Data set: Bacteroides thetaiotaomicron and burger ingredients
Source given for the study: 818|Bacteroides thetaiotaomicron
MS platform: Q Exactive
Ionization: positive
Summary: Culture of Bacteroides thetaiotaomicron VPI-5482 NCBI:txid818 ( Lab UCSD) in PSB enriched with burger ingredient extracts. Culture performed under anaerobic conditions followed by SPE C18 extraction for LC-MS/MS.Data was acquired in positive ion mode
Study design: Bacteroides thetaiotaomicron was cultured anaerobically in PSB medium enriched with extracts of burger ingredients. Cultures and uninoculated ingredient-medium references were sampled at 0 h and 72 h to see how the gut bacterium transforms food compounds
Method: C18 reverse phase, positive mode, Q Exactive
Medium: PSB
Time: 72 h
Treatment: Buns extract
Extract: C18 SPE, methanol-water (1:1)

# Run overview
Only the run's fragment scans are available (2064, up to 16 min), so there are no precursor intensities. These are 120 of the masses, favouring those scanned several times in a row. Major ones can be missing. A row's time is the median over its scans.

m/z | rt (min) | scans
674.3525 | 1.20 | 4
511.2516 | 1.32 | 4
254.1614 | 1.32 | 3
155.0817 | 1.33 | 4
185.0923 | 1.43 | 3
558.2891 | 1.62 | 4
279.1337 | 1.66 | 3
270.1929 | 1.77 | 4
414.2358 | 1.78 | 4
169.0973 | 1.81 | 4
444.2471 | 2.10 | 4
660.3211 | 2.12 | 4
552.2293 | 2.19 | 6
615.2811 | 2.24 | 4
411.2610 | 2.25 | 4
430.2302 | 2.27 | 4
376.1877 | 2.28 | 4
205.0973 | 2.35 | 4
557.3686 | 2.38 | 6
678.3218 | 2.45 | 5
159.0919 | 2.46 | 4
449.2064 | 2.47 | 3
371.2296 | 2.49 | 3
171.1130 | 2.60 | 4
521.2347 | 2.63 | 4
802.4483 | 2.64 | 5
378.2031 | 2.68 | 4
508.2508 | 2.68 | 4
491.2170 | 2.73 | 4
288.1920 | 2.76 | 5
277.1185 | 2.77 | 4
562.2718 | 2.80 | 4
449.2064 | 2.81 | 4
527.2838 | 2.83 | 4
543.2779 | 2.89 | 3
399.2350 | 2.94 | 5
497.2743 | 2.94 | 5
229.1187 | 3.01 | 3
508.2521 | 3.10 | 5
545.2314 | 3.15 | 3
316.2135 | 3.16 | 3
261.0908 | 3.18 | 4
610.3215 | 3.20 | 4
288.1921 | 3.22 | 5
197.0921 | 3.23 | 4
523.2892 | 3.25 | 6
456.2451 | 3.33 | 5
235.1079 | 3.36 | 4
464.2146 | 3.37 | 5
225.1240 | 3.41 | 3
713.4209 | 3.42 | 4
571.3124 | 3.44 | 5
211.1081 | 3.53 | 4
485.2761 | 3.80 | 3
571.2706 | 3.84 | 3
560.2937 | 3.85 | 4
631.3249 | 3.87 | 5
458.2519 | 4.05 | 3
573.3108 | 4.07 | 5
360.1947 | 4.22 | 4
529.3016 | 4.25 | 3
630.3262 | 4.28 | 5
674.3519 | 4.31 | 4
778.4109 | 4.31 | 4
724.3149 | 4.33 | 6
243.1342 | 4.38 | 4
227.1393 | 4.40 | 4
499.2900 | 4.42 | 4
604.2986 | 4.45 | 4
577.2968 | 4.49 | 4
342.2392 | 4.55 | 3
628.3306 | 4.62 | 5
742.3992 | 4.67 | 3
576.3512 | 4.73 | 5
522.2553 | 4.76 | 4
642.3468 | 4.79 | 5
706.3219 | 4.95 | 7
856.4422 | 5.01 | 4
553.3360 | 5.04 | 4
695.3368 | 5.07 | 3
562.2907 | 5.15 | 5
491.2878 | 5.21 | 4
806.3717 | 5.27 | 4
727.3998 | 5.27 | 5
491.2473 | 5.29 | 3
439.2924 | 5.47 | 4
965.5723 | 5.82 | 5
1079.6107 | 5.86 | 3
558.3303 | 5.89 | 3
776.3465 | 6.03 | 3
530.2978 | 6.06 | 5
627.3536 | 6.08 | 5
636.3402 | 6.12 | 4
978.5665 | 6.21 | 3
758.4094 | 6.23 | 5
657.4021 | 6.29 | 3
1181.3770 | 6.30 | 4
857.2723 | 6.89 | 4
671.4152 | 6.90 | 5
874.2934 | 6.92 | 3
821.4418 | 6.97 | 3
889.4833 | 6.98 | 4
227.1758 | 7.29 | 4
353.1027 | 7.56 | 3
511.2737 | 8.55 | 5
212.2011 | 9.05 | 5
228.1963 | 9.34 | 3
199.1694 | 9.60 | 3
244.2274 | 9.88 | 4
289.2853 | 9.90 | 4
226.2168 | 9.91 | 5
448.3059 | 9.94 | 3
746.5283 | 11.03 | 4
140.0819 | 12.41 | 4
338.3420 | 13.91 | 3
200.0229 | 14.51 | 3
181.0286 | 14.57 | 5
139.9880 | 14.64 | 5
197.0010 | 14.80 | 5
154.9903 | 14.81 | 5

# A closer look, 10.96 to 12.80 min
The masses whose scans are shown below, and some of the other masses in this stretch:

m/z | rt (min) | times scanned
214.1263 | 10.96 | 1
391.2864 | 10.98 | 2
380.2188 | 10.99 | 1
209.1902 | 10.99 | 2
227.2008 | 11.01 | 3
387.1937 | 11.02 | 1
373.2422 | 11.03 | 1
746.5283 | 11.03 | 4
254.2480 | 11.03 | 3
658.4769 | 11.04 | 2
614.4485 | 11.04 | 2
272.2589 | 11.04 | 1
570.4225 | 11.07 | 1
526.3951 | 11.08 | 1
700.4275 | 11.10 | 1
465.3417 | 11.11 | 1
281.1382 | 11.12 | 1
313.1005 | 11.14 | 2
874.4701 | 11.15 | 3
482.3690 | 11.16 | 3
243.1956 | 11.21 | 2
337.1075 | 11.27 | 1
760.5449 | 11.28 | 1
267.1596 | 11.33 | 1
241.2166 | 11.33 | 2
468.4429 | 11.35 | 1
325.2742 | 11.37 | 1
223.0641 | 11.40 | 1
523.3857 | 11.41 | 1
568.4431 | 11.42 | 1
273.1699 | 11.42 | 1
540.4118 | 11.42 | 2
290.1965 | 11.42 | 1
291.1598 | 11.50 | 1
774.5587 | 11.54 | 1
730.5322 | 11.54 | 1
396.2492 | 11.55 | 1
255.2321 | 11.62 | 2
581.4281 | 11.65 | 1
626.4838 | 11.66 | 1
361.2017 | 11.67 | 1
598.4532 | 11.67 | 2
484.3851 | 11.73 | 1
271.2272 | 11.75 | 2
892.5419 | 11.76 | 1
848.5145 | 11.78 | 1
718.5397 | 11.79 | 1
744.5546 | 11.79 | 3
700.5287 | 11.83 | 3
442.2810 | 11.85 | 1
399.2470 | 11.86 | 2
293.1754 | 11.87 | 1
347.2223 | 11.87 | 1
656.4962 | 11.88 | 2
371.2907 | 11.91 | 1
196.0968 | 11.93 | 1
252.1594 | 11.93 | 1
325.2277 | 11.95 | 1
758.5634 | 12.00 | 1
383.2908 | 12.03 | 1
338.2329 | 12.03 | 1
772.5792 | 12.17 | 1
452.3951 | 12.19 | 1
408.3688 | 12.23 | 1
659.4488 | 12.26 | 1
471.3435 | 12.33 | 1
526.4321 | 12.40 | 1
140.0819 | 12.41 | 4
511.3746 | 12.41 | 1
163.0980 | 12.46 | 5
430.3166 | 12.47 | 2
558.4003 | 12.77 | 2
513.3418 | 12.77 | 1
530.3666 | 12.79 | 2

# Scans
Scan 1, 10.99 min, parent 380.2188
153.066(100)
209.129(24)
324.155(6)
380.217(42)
Ranked ion formulas (unconfirmed): C19H30N3O5+, score 0.83. If right, neutral C19H29N3O5, [M+H]+. If C19H30N3O5+: peaks explained: 324.155 C15H22N3O5+, 209.129 C11H17N2O2+, 153.066 C7H9N2O2+.

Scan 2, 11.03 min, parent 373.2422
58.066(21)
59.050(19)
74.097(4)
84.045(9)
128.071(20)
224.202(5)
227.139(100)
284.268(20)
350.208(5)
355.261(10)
Fragments with one fitting formula: 128.071 C6H10NO2+, 84.045 C4H6NO+, 59.050 C3H7O+, 58.066 C3H8N+.

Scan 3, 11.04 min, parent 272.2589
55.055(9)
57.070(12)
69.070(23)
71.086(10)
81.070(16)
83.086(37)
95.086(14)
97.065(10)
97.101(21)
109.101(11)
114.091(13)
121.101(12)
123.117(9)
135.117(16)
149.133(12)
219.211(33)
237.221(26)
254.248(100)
Ion formula C16H34NO2+; adduct and structure open. Confidence 0.99.
Chance of each structure for C16H33NO2 [M+H]+: 0.08 16-hydroxyhexadecanamide, NC(=O)CCCCCCCCCCCCCCCO | 0.92 other
Assigned peaks: m/z 254.248 C16H32NO+ (loss of H2O) | m/z 237.221 C16H29O+ (loss of H2O + NH3) | m/z 219.211 C16H27+ (loss of 2 H2O + NH3) | m/z 149.133 C11H17+ | m/z 135.117 C10H15+ | m/z 123.117 C9H15+ | m/z 121.101 C9H13+ | m/z 114.091 C6H12NO+ | m/z 109.101 C8H13+ | m/z 97.101 C7H13+ | m/z 97.065 C6H9O+ | m/z 95.086 C7H11+ | m/z 83.086 C6H11+ | m/z 81.070 C6H9+ | m/z 71.086 C5H11+ | m/z 69.070 C5H9+ | m/z 57.070 C4H9+ | m/z 55.055 C4H7+

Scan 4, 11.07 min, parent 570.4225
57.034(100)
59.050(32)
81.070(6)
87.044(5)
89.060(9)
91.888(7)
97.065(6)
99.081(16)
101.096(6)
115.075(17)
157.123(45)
Ion C28H60NO10+, likely [M+NH4]+ of C28H56O10; structure open. Confidence 0.92.
Assigned peaks: m/z 157.123 C9H17O2+ | m/z 115.075 C6H11O2+ | m/z 101.096 C6H13O+ | m/z 99.081 C6H11O+ | m/z 97.065 C6H9O+ | m/z 89.060 C4H9O2+ | m/z 87.044 C4H7O2+ | m/z 81.070 C6H9+ | m/z 59.050 C3H7O+ | m/z 57.034 C3H5O+

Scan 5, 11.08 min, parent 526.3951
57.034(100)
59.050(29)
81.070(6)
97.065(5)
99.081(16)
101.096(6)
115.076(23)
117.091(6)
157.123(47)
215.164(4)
Ion C26H56NO9+, likely [M+NH4]+ of C26H52O9; structure open. Confidence 0.91. Likely class: Organooxygen compounds.
Assigned peaks: m/z 215.164 C12H23O3+ | m/z 157.123 C9H17O2+ | m/z 117.091 C6H13O2+ | m/z 115.076 C6H11O2+ | m/z 101.096 C6H13O+ | m/z 99.081 C6H11O+ | m/z 97.065 C6H9O+ | m/z 81.070 C6H9+ | m/z 59.050 C3H7O+ | m/z 57.034 C3H5O+

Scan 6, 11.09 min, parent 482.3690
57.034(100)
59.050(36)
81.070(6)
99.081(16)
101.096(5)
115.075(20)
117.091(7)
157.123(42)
Ion C24H52NO8+, likely [M+NH4]+ of C24H48O8; structure open. Confidence 0.88. Likely class: Organooxygen compounds.
Chance of each structure for C24H48O8 [M+NH4]+: 0.22 C=CCOCC(C)OCC(C)OCC(C)OCC(C)OCC(C)OCC(C)OCC(C)O (in silico) | 0.78 other
Assigned peaks: m/z 157.123 C9H17O2+ | m/z 117.091 C6H13O2+ | m/z 115.075 C6H11O2+ | m/z 101.096 C6H13O+ | m/z 99.081 C6H11O+ | m/z 81.070 C6H9+ | m/z 59.050 C3H7O+ | m/z 57.034 C3H5O+

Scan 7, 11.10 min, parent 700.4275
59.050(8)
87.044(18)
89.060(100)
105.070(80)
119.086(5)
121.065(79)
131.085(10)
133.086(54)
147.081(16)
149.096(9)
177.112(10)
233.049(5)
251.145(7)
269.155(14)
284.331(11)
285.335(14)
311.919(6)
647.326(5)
Ion C36H62NO12+, likely [M+NH4]+ of C36H58O12; structure open. Confidence 0.93.
Assigned peaks: m/z 284.331 C19H42N+ | m/z 269.155 C18H21O2+ | m/z 177.112 C8H17O4+ | m/z 149.096 C10H13O+ | m/z 147.081 C10H11O+ | m/z 133.086 C6H13O3+ | m/z 131.085 C10H11+ | m/z 121.065 C8H9O+ | m/z 119.086 C9H11+ | m/z 105.070 C8H9+ | m/z 89.060 C4H9O2+ | m/z 87.044 C4H7O2+ | m/z 59.050 C3H7O+

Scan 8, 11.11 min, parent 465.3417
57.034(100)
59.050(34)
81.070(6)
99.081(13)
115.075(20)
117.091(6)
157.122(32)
Comes out with scan 6, and together they fit one molecule, C24H48O8, as [M+NH4]+ there and [M+H]+ here. The ion is then C24H49O8+.
Assigned peaks: m/z 157.122 C9H17O2+ | m/z 117.091 C6H13O2+ | m/z 115.075 C6H11O2+ | m/z 99.081 C6H11O+ | m/z 81.070 C6H9+ | m/z 59.050 C3H7O+ | m/z 57.034 C3H5O+

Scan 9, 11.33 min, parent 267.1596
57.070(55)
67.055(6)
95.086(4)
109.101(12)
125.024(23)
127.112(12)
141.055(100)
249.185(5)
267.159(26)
Ion C15H23O4+, likely [M+H]+ of C15H22O4; structure open. Confidence 0.72.
Assigned peaks: m/z 267.159 C15H23O4+ precursor | m/z 141.055 C7H9O3+ | m/z 127.112 C8H15O+ | m/z 125.024 C6H5O3+ | m/z 109.101 C8H13+ | m/z 95.086 C7H11+ | m/z 67.055 C5H7+ | m/z 57.070 C4H9+

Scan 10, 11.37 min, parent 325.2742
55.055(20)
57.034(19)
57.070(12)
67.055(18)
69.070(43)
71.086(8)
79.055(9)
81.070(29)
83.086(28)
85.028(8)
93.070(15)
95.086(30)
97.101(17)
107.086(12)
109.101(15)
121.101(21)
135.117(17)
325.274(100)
Ion C20H37O3+, likely [M+H-H2O]+ of C20H38O4; structure open. Confidence 0.90. Likely class: Glycerolipids.
Assigned peaks: m/z 325.274 C20H37O3+ precursor | m/z 135.117 C10H15+ | m/z 121.101 C9H13+ | m/z 109.101 C8H13+ | m/z 107.086 C8H11+ | m/z 97.101 C7H13+ | m/z 95.086 C7H11+ | m/z 93.070 C7H9+ | m/z 85.028 C4H5O2+ | m/z 83.086 C6H11+ | m/z 81.070 C6H9+ | m/z 79.055 C6H7+ | m/z 71.086 C5H11+ | m/z 69.070 C5H9+ | m/z 67.055 C5H7+ | m/z 57.070 C4H9+ | m/z 57.034 C3H5O+ | m/z 55.055 C4H7+

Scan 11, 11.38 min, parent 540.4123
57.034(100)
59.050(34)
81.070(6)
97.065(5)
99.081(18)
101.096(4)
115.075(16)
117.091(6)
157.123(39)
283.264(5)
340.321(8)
Ion C27H58NO9+, likely [M+NH4]+ of C27H54O9; structure open. Confidence 0.88. Likely class: Organooxygen compounds.
Chance of each structure for C27H54O9 [M+NH4]+: 0.19 C=CCOCC(C)OCC(C)OCC(C)OCC(C)OCC(C)OCC(C)OCC(C)OCC(C)O (in silico) | 0.03 C=CCOC(C)COC(C)COC(C)COC(C)COC(C)COC(C)COC(C)COC(C)CO (in silico) | 0.78 other
Assigned peaks: m/z 283.264 C18H35O2+ | m/z 157.123 C9H17O2+ | m/z 117.091 C6H13O2+ | m/z 115.075 C6H11O2+ | m/z 101.096 C6H13O+ | m/z 99.081 C6H11O+ | m/z 97.065 C6H9O+ | m/z 81.070 C6H9+ | m/z 59.050 C3H7O+ | m/z 57.034 C3H5O+

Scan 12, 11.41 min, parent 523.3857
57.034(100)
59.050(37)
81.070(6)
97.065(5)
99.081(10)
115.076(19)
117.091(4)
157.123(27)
Appears at about the same time as scan 11, and together they fit one molecule, C27H54O9, as [M+NH4]+ there and [M+H]+ here. So this ion is probably C27H55O9+.
Assigned peaks: m/z 157.123 C9H17O2+ | m/z 117.091 C6H13O2+ | m/z 115.076 C6H11O2+ | m/z 99.081 C6H11O+ | m/z 97.065 C6H9O+ | m/z 81.070 C6H9+ | m/z 59.050 C3H7O+ | m/z 57.034 C3H5O+

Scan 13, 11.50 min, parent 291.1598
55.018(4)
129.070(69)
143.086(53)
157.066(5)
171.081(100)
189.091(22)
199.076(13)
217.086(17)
Ion C17H23O4+, likely [M+H]+ of C17H22O4; structure open. Confidence 0.94.
Assigned peaks: m/z 217.086 C13H13O3+ (loss of C4H10O) | m/z 189.091 C12H13O2+ | m/z 171.081 C12H11O+ | m/z 157.066 C11H9O+ | m/z 143.086 C11H11+ | m/z 129.070 C10H9+ | m/z 55.018 C3H3O+

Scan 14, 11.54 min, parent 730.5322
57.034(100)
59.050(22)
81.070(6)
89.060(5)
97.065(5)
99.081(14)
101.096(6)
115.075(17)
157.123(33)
Ion C36H76NO13+, likely [M+NH4]+ of C36H72O13; structure open. Confidence 0.91.
Chance of each structure for C36H72O13 [M+NH4]+: 0.05 CC(O)COC(C)COC(C)COC(C)COC(C)COC(C)COC(C)COC(C)COC(C)COC(C)COC(C)COCC1CO1 (in silico) | 0.04 CC(CO)OCC(C)OCC(C)OCC(C)OCC(C)OCC(C)OCC(C)OCC(C)OCC(C)OCC(C)OCC(C)OCC1CO1 (in silico) | 0.03 C=CCOCC(C)OCC(C)OCC(C)OCC(C)OCC(C)OCC(C)OCC(C)OCC(C)OCC(C)OCCOCCOCCO (in silico) | 0.88 other
Assigned peaks: m/z 157.123 C9H17O2+ | m/z 115.075 C6H11O2+ | m/z 101.096 C6H13O+ | m/z 99.081 C6H11O+ | m/z 97.065 C6H9O+ | m/z 89.060 C4H9O2+ | m/z 81.070 C6H9+ | m/z 59.050 C3H7O+ | m/z 57.034 C3H5O+

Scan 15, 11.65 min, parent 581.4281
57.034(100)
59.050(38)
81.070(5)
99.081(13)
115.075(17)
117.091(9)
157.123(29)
Ion formula C30H61O10+; adduct and structure open. Confidence 0.96. Likely class: Organooxygen compounds.
Assigned peaks: m/z 157.123 C9H17O2+ | m/z 117.091 C6H13O2+ | m/z 115.075 C6H11O2+ | m/z 99.081 C6H11O+ | m/z 81.070 C6H9+ | m/z 59.050 C3H7O+ | m/z 57.034 C3H5O+

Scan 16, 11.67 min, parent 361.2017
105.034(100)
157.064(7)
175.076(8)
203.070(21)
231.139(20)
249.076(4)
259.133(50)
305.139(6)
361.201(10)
Ion formula C21H29O5+; adduct and structure open. Confidence 0.99.
Assigned peaks: m/z 361.201 C21H29O5+ precursor | m/z 305.139 C17H21O5+ (loss of C4H8) | m/z 259.133 C16H19O3+ | m/z 249.076 C13H13O5+ | m/z 231.139 C15H19O2+ | m/z 203.070 C12H11O3+ | m/z 175.076 C11H11O2+ | m/z 157.064 C11H9O+ | m/z 105.034 C7H5O+

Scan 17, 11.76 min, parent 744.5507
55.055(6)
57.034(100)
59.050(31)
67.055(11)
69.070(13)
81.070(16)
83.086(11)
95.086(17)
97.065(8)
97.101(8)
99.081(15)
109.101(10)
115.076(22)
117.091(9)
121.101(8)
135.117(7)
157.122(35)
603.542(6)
Tentative composition C37H78NO13+. Confidence 0.66.
Assigned peaks: m/z 157.122 C9H17O2+ | m/z 135.117 C10H15+ | m/z 121.101 C9H13+ | m/z 117.091 C6H13O2+ | m/z 115.076 C6H11O2+ | m/z 109.101 C8H13+ | m/z 99.081 C6H11O+ | m/z 97.101 C7H13+ | m/z 97.065 C6H9O+ | m/z 95.086 C7H11+ | m/z 83.086 C6H11+ | m/z 81.070 C6H9+ | m/z 69.070 C5H9+ | m/z 67.055 C5H7+ | m/z 59.050 C3H7O+ | m/z 57.034 C3H5O+ | m/z 55.055 C4H7+

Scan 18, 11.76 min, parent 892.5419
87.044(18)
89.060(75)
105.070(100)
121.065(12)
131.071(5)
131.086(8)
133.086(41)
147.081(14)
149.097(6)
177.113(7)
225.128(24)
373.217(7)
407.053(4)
Ion C48H78NO14+, likely [M+NH4]+ of C48H74O14; structure open. Confidence 0.94. Likely class: Benzene and substituted derivatives.
Assigned peaks: m/z 373.217 C26H29O2+ | m/z 225.128 C16H17O+ | m/z 149.097 C10H13O+ | m/z 147.081 C10H11O+ | m/z 131.086 C10H11+ | m/z 131.071 C6H11O3+ | m/z 121.065 C8H9O+ | m/z 105.070 C8H9+ | m/z 87.044 C4H7O2+

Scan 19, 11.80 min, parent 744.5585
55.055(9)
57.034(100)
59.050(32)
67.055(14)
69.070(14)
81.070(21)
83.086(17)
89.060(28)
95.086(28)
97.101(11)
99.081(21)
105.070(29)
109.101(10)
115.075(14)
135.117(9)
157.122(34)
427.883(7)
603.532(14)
Ranked ion formulas (unconfirmed): C48H74NO5+, score 0.24. Fragments with one fitting formula: 157.122 C9H17O2+, 135.117 C10H15+, 109.101 C8H13+, 105.070 C8H9+, 99.081 C6H11O+, 97.101 C7H13+, 95.086 C7H11+, 89.060 C4H9O2+, 83.086 C6H11+, 81.070 C6H9+, 69.070 C5H9+, 67.055 C5H7+, 59.050 C3H7O+, 57.034 C3H5O+, 55.055 C4H7+. Possible markers: 89.060 (polyethylene glycol unit).

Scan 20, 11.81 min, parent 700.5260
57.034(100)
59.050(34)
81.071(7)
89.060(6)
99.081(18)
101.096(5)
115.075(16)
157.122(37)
Ion C35H74NO12+, likely [M+NH4]+ of C35H70O12; structure open. Confidence 0.81. Likely class: Organooxygen compounds.
Assigned peaks: m/z 157.122 C9H17O2+ | m/z 115.075 C6H11O2+ | m/z 101.096 C6H13O+ | m/z 99.081 C6H11O+ | m/z 89.060 C4H9O2+ | m/z 81.071 C6H9+ | m/z 59.050 C3H7O+ | m/z 57.034 C3H5O+

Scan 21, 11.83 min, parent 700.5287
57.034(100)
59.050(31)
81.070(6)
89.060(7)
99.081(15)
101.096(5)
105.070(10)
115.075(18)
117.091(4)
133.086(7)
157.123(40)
A weak lead: PE 34:1, C39H76NO8P, [M+H-H2O]+. This ion alone may not settle the call. Confidence 0.54.
Assigned peaks: m/z 157.123 C9H17O2+ | m/z 117.091 C6H13O2+ | m/z 115.075 C6H11O2+ | m/z 105.070 C8H9+ | m/z 101.096 C6H13O+ | m/z 99.081 C6H11O+ | m/z 81.070 C6H9+ | m/z 59.050 C3H7O+ | m/z 57.034 C3H5O+

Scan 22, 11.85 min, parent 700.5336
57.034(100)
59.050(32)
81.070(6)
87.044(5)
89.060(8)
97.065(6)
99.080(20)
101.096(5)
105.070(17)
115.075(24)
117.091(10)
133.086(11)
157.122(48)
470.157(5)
Ranked ion formulas (unconfirmed): C39H74NO9+, score 0.20. Fragments with one fitting formula: 157.122 C9H17O2+, 133.086 C6H13O3+, 117.091 C6H13O2+, 115.075 C6H11O2+, 105.070 C8H9+, 101.096 C6H13O+, 99.080 C6H11O+, 97.065 C6H9O+, 89.060 C4H9O2+, 87.044 C4H7O2+, 81.070 C6H9+, 59.050 C3H7O+, 57.034 C3H5O+.

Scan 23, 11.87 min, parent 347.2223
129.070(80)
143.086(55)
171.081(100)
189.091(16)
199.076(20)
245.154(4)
Ion C21H31O4+, likely [M+H]+ of C21H30O4; structure open. Confidence 0.86.
Assigned peaks: m/z 245.154 C16H21O2+ | m/z 189.091 C12H13O2+ | m/z 171.081 C12H11O+ | m/z 143.086 C11H11+ | m/z 129.070 C10H9+

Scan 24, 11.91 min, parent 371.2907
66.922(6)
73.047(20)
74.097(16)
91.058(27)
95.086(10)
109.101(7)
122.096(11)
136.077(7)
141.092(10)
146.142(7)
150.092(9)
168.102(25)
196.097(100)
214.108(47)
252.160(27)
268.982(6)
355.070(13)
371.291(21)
Tentative composition C20H39N2O4+. Confidence 0.65.
Assigned peaks: m/z 371.291 C20H39N2O4+ precursor | m/z 214.108 C10H16NO4+ | m/z 196.097 C10H14NO3+ | m/z 168.102 C9H14NO2+ | m/z 150.092 C9H12NO+ | m/z 141.092 C8H13O2+ | m/z 136.077 C8H10NO+ | m/z 122.096 C8H12N+ | m/z 109.101 C8H13+ | m/z 95.086 C7H11+ | m/z 74.097 C4H12N+

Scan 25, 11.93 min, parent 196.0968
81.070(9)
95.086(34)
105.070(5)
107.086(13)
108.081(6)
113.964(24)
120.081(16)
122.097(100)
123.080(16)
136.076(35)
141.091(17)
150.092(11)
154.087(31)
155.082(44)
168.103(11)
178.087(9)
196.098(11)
Ion formula C10H14NO3+; adduct and structure open. Confidence 1.00.
Assigned peaks: m/z 196.098 C10H14NO3+ precursor | m/z 178.087 C10H12NO2+ (loss of H2O) | m/z 154.087 C8H12NO2+ (loss of C2H2O) | m/z 150.092 C9H12NO+ (loss of CH2O2) | m/z 141.091 C8H13O2+ (loss of C2HNO) | m/z 136.076 C8H10NO+ (loss of C2H4O2) | m/z 123.080 C8H11O+ (loss of C2H3NO2) | m/z 122.097 C8H12N+ (loss of C2H2O3) | m/z 120.081 C8H10N+ (loss of C2H4O3) | m/z 108.081 C7H10N+ (loss of C3H4O3) | m/z 107.086 C8H11+ (loss of C2H3NO3) | m/z 105.070 C8H9+ (loss of C2H5NO3) | m/z 95.086 C7H11+ | m/z 81.070 C6H9+

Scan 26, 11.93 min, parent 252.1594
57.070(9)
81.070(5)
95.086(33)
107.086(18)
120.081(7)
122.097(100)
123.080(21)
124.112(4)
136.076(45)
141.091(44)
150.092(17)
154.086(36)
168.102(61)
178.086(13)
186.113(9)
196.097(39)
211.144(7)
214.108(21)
Ion formula C14H22NO3+; adduct and structure open. Confidence 0.99.
Assigned peaks: m/z 196.097 C10H14NO3+ (loss of C4H8) | m/z 186.113 C9H16NO3+ (loss of C5H6) | m/z 178.086 C10H12NO2+ (loss of C4H10O) | m/z 168.102 C9H14NO2+ (loss of C5H8O) | m/z 154.086 C8H12NO2+ (loss of C6H10O) | m/z 150.092 C9H12NO+ | m/z 141.091 C8H13O2+ | m/z 136.076 C8H10NO+ | m/z 124.112 C8H14N+ | m/z 123.080 C8H11O+ | m/z 122.097 C8H12N+ | m/z 120.081 C8H10N+ | m/z 107.086 C8H11+ | m/z 95.086 C7H11+ | m/z 81.070 C6H9+ | m/z 57.070 C4H9+

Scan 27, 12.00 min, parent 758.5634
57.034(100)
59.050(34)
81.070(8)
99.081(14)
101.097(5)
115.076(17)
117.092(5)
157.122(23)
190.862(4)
Ion formula C38H80NO13+; adduct and structure open. Confidence 0.91.
Chance of each structure for C38H76O13 [M+NH4]+: 0.14 C=CCOC(C)COC(C)COC(C)COC(C)COC(C)COC(C)COC(C)COC(C)COC(C)COC(C)COC(C)COCCO (in silico) | 0.06 C=COCC(C)OCC(C)OCC(C)OCC(C)OCC(C)OCC(C)OCC(C)OCC(C)OCC(C)OCC(C)OCC(C)OCC(C)O (in silico) | 0.04 CCC(C)C(=O)OC(C)COC(C)COC(C)COC(C)COC(C)COC(C)COC(C)COC(C)COC(C)COC(C)COC(C)CO | 0.76 other
Assigned peaks: m/z 157.122 C9H17O2+ | m/z 117.092 C6H13O2+ | m/z 115.076 C6H11O2+ | m/z 101.097 C6H13O+ | m/z 99.081 C6H11O+ | m/z 81.070 C6H9+ | m/z 59.050 C3H7O+ | m/z 57.034 C3H5O+

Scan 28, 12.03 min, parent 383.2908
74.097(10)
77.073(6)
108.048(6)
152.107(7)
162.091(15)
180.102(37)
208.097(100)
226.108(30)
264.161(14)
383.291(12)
Tentative composition C21H39N2O4+. Confidence 0.65.
Assigned peaks: m/z 383.291 C21H39N2O4+ precursor | m/z 226.108 C11H16NO4+ | m/z 208.097 C11H14NO3+ | m/z 180.102 C10H14NO2+ | m/z 162.091 C10H12NO+ | m/z 152.107 C9H14NO+ | m/z 74.097 C4H12N+

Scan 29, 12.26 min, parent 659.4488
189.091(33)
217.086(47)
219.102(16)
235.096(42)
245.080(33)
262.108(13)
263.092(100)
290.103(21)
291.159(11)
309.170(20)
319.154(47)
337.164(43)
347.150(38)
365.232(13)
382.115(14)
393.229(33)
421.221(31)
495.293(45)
Not annotated.

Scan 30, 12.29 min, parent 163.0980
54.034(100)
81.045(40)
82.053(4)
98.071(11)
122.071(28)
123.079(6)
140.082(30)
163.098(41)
Ion C8H11N4+, likely [M+H]+ of C8H10N4; structure open. Confidence 0.89.
Assigned peaks: m/z 163.098 C8H11N4+ precursor | m/z 122.071 C6H8N3+ (loss of C2H3N) | m/z 98.071 C4H8N3+ (loss of C4H3N) | m/z 81.045 C4H5N2+ (loss of C4H6N2) | m/z 54.034 C3H4N+

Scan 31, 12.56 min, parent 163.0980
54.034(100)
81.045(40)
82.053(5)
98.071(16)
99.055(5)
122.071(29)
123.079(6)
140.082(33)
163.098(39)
Ion C8H11N4+, likely [M+H]+ of C8H10N4; structure open. Confidence 0.89.
Assigned peaks: m/z 163.098 C8H11N4+ precursor | m/z 122.071 C6H8N3+ (loss of C2H3N) | m/z 98.071 C4H8N3+ (loss of C4H3N) | m/z 81.045 C4H5N2+ (loss of C4H6N2) | m/z 54.034 C3H4N+

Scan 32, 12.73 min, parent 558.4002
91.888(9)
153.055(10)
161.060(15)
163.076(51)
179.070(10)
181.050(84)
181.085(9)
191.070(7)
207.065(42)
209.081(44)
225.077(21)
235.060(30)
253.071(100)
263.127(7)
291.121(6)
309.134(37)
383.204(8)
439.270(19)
[M+NH4]+ of C30H52O8; a weak lead is tetrapentyl cyclohexane-1,2,4,5-tetracarboxylate, CCCCCOC(=O)C1CC(C(=O)OCCCCC)C(C(=O)OCCCCC)CC1C(=O)OCCCCC or something close to it. Confidence 0.51. Likely class: Carboxylic acids and derivatives.
Assigned peaks: m/z 263.127 C15H19O4+ | m/z 253.071 C12H13O6+ | m/z 235.060 C12H11O5+ | m/z 225.077 C11H13O5+ | m/z 209.081 C11H13O4+ | m/z 207.065 C11H11O4+ | m/z 191.070 C11H11O3+ | m/z 181.050 C9H9O4+ | m/z 179.070 C10H11O3+ | m/z 163.076 C10H11O2+ | m/z 161.060 C10H9O2+ | m/z 153.055 C8H9O3+

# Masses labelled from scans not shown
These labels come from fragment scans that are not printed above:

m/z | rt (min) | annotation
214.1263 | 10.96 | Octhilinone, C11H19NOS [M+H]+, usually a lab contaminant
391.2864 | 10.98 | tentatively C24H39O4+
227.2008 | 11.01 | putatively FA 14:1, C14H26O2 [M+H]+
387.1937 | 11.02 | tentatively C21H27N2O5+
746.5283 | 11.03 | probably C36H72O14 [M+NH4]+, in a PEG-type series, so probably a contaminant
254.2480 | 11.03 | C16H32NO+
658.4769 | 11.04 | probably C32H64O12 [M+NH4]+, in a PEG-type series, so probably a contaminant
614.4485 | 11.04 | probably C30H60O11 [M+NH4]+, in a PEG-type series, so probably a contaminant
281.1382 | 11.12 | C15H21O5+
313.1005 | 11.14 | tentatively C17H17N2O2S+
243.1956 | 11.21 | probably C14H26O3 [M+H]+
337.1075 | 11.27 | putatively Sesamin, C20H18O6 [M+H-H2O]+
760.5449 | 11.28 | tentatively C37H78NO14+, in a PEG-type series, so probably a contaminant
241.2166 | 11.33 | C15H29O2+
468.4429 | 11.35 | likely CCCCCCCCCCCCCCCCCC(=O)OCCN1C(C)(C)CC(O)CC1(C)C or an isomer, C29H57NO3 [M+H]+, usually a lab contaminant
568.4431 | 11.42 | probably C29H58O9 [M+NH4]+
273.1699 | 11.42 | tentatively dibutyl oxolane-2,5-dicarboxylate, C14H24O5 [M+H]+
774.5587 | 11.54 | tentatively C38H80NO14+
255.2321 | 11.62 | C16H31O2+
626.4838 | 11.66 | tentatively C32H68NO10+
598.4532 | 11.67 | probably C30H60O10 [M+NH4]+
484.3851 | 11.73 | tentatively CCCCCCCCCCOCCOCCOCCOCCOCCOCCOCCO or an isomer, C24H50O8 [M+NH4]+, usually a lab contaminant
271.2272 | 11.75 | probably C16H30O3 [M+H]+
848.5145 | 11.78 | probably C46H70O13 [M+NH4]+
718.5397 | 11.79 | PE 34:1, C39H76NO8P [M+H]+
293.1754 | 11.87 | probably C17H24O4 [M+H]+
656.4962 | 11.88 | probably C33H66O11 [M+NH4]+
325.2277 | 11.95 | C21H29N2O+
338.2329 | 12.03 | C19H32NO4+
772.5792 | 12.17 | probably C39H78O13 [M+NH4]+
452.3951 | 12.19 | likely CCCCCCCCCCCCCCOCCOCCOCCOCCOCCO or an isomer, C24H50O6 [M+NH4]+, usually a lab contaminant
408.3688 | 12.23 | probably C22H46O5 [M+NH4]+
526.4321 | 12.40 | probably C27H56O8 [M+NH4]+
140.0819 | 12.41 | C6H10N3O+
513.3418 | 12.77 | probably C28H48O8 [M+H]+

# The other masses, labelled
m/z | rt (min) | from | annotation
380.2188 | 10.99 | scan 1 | unknown
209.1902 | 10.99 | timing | probably [M+H-H2O]+ of the molecule that gives 227.2008 (putatively FA 14:1)
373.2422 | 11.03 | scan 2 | unknown
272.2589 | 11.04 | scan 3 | C16H34NO2+
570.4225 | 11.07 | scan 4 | probably C28H56O10 [M+NH4]+, in a PEG-type series, so probably a contaminant
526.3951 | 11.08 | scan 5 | probably C26H52O9 [M+NH4]+, in a PEG-type series, so probably a contaminant
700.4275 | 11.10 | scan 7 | probably C36H58O12 [M+NH4]+
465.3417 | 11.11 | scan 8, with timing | probably [M+H]+ of the molecule that gives 482.3690 (C24H48O8), in a PEG-type series, so probably a contaminant
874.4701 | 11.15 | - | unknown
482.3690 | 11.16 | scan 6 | probably C24H48O8 [M+NH4]+, in a PEG-type series, so probably a contaminant
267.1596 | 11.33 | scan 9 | probably C15H22O4 [M+H]+
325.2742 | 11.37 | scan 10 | probably C20H38O4 [M+H-H2O]+
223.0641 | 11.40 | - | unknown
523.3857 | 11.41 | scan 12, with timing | probably [M+H]+ of the molecule that gives 540.4118 (C27H54O9), in a PEG-type series, so probably a contaminant
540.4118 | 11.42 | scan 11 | probably C27H54O9 [M+NH4]+, in a PEG-type series, so probably a contaminant
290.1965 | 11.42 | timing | probably [M+NH4]+ of the molecule that gives 273.1699 (tentatively dibutyl oxolane-2,5-dicarboxylate)
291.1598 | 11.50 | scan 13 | probably C17H22O4 [M+H]+
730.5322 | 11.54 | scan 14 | probably C36H72O13 [M+NH4]+
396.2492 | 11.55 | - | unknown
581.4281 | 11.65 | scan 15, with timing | probably [M+H]+ of the molecule that gives 598.4532 (C30H60O10)
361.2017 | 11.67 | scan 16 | C21H29O5+
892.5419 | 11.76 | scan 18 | probably C48H74O14 [M+NH4]+
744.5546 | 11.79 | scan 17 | tentatively C37H78NO13+
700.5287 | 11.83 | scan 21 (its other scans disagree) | tentatively PE 34:1, C39H76NO8P [M+H-H2O]+
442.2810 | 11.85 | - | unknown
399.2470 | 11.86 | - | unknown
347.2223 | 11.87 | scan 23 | probably C21H30O4 [M+H]+
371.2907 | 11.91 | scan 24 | tentatively C20H39N2O4+
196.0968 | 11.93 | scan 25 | C10H14NO3+
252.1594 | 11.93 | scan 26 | C14H22NO3+
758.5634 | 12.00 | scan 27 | C38H80NO13+
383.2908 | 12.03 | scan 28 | tentatively C21H39N2O4+
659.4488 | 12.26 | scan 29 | unknown
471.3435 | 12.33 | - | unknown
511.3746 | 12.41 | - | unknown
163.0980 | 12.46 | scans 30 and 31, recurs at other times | probably C8H10N4 [M+H]+ (perhaps background, or a peak's tail)
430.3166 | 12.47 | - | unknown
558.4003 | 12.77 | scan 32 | tentatively tetrapentyl cyclohexane-1,2,4,5-tetracarboxylate or an isomer, C30H52O8 [M+NH4]+, usually a lab contaminant
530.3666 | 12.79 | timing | probably [M+NH4]+ of the molecule that gives 513.3418 (C28H48O8)

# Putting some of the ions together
- At 11.01 min, 2 masses probably come from one molecule, putatively FA 14:1 (C14H26O2): 227.2008 [M+H]+ and 209.1902 [M+H-H2O]+.
- At 11.16 min, 2 masses probably come from one molecule, C24H48O8, in a PEG-type series, so probably a contaminant: 482.3690 [M+NH4]+ and 465.3417 [M+H]+.
- At 11.42 min, 2 masses probably come from one molecule, tentatively dibutyl oxolane-2,5-dicarboxylate (C14H24O5): 273.1699 [M+H]+ and 290.1965 [M+NH4]+.
- At 11.42 min, 2 masses probably come from one molecule, C27H54O9, in a PEG-type series, so probably a contaminant: 540.4118 [M+NH4]+ and 523.3857 [M+H]+.
- At 11.67 min, 2 masses probably come from one molecule, C30H60O10: 598.4532 [M+NH4]+ and 581.4281 [M+H]+.
- At 12.77 min, 2 masses probably come from one molecule, C28H48O8: 513.3418 [M+H]+ and 530.3666 [M+NH4]+.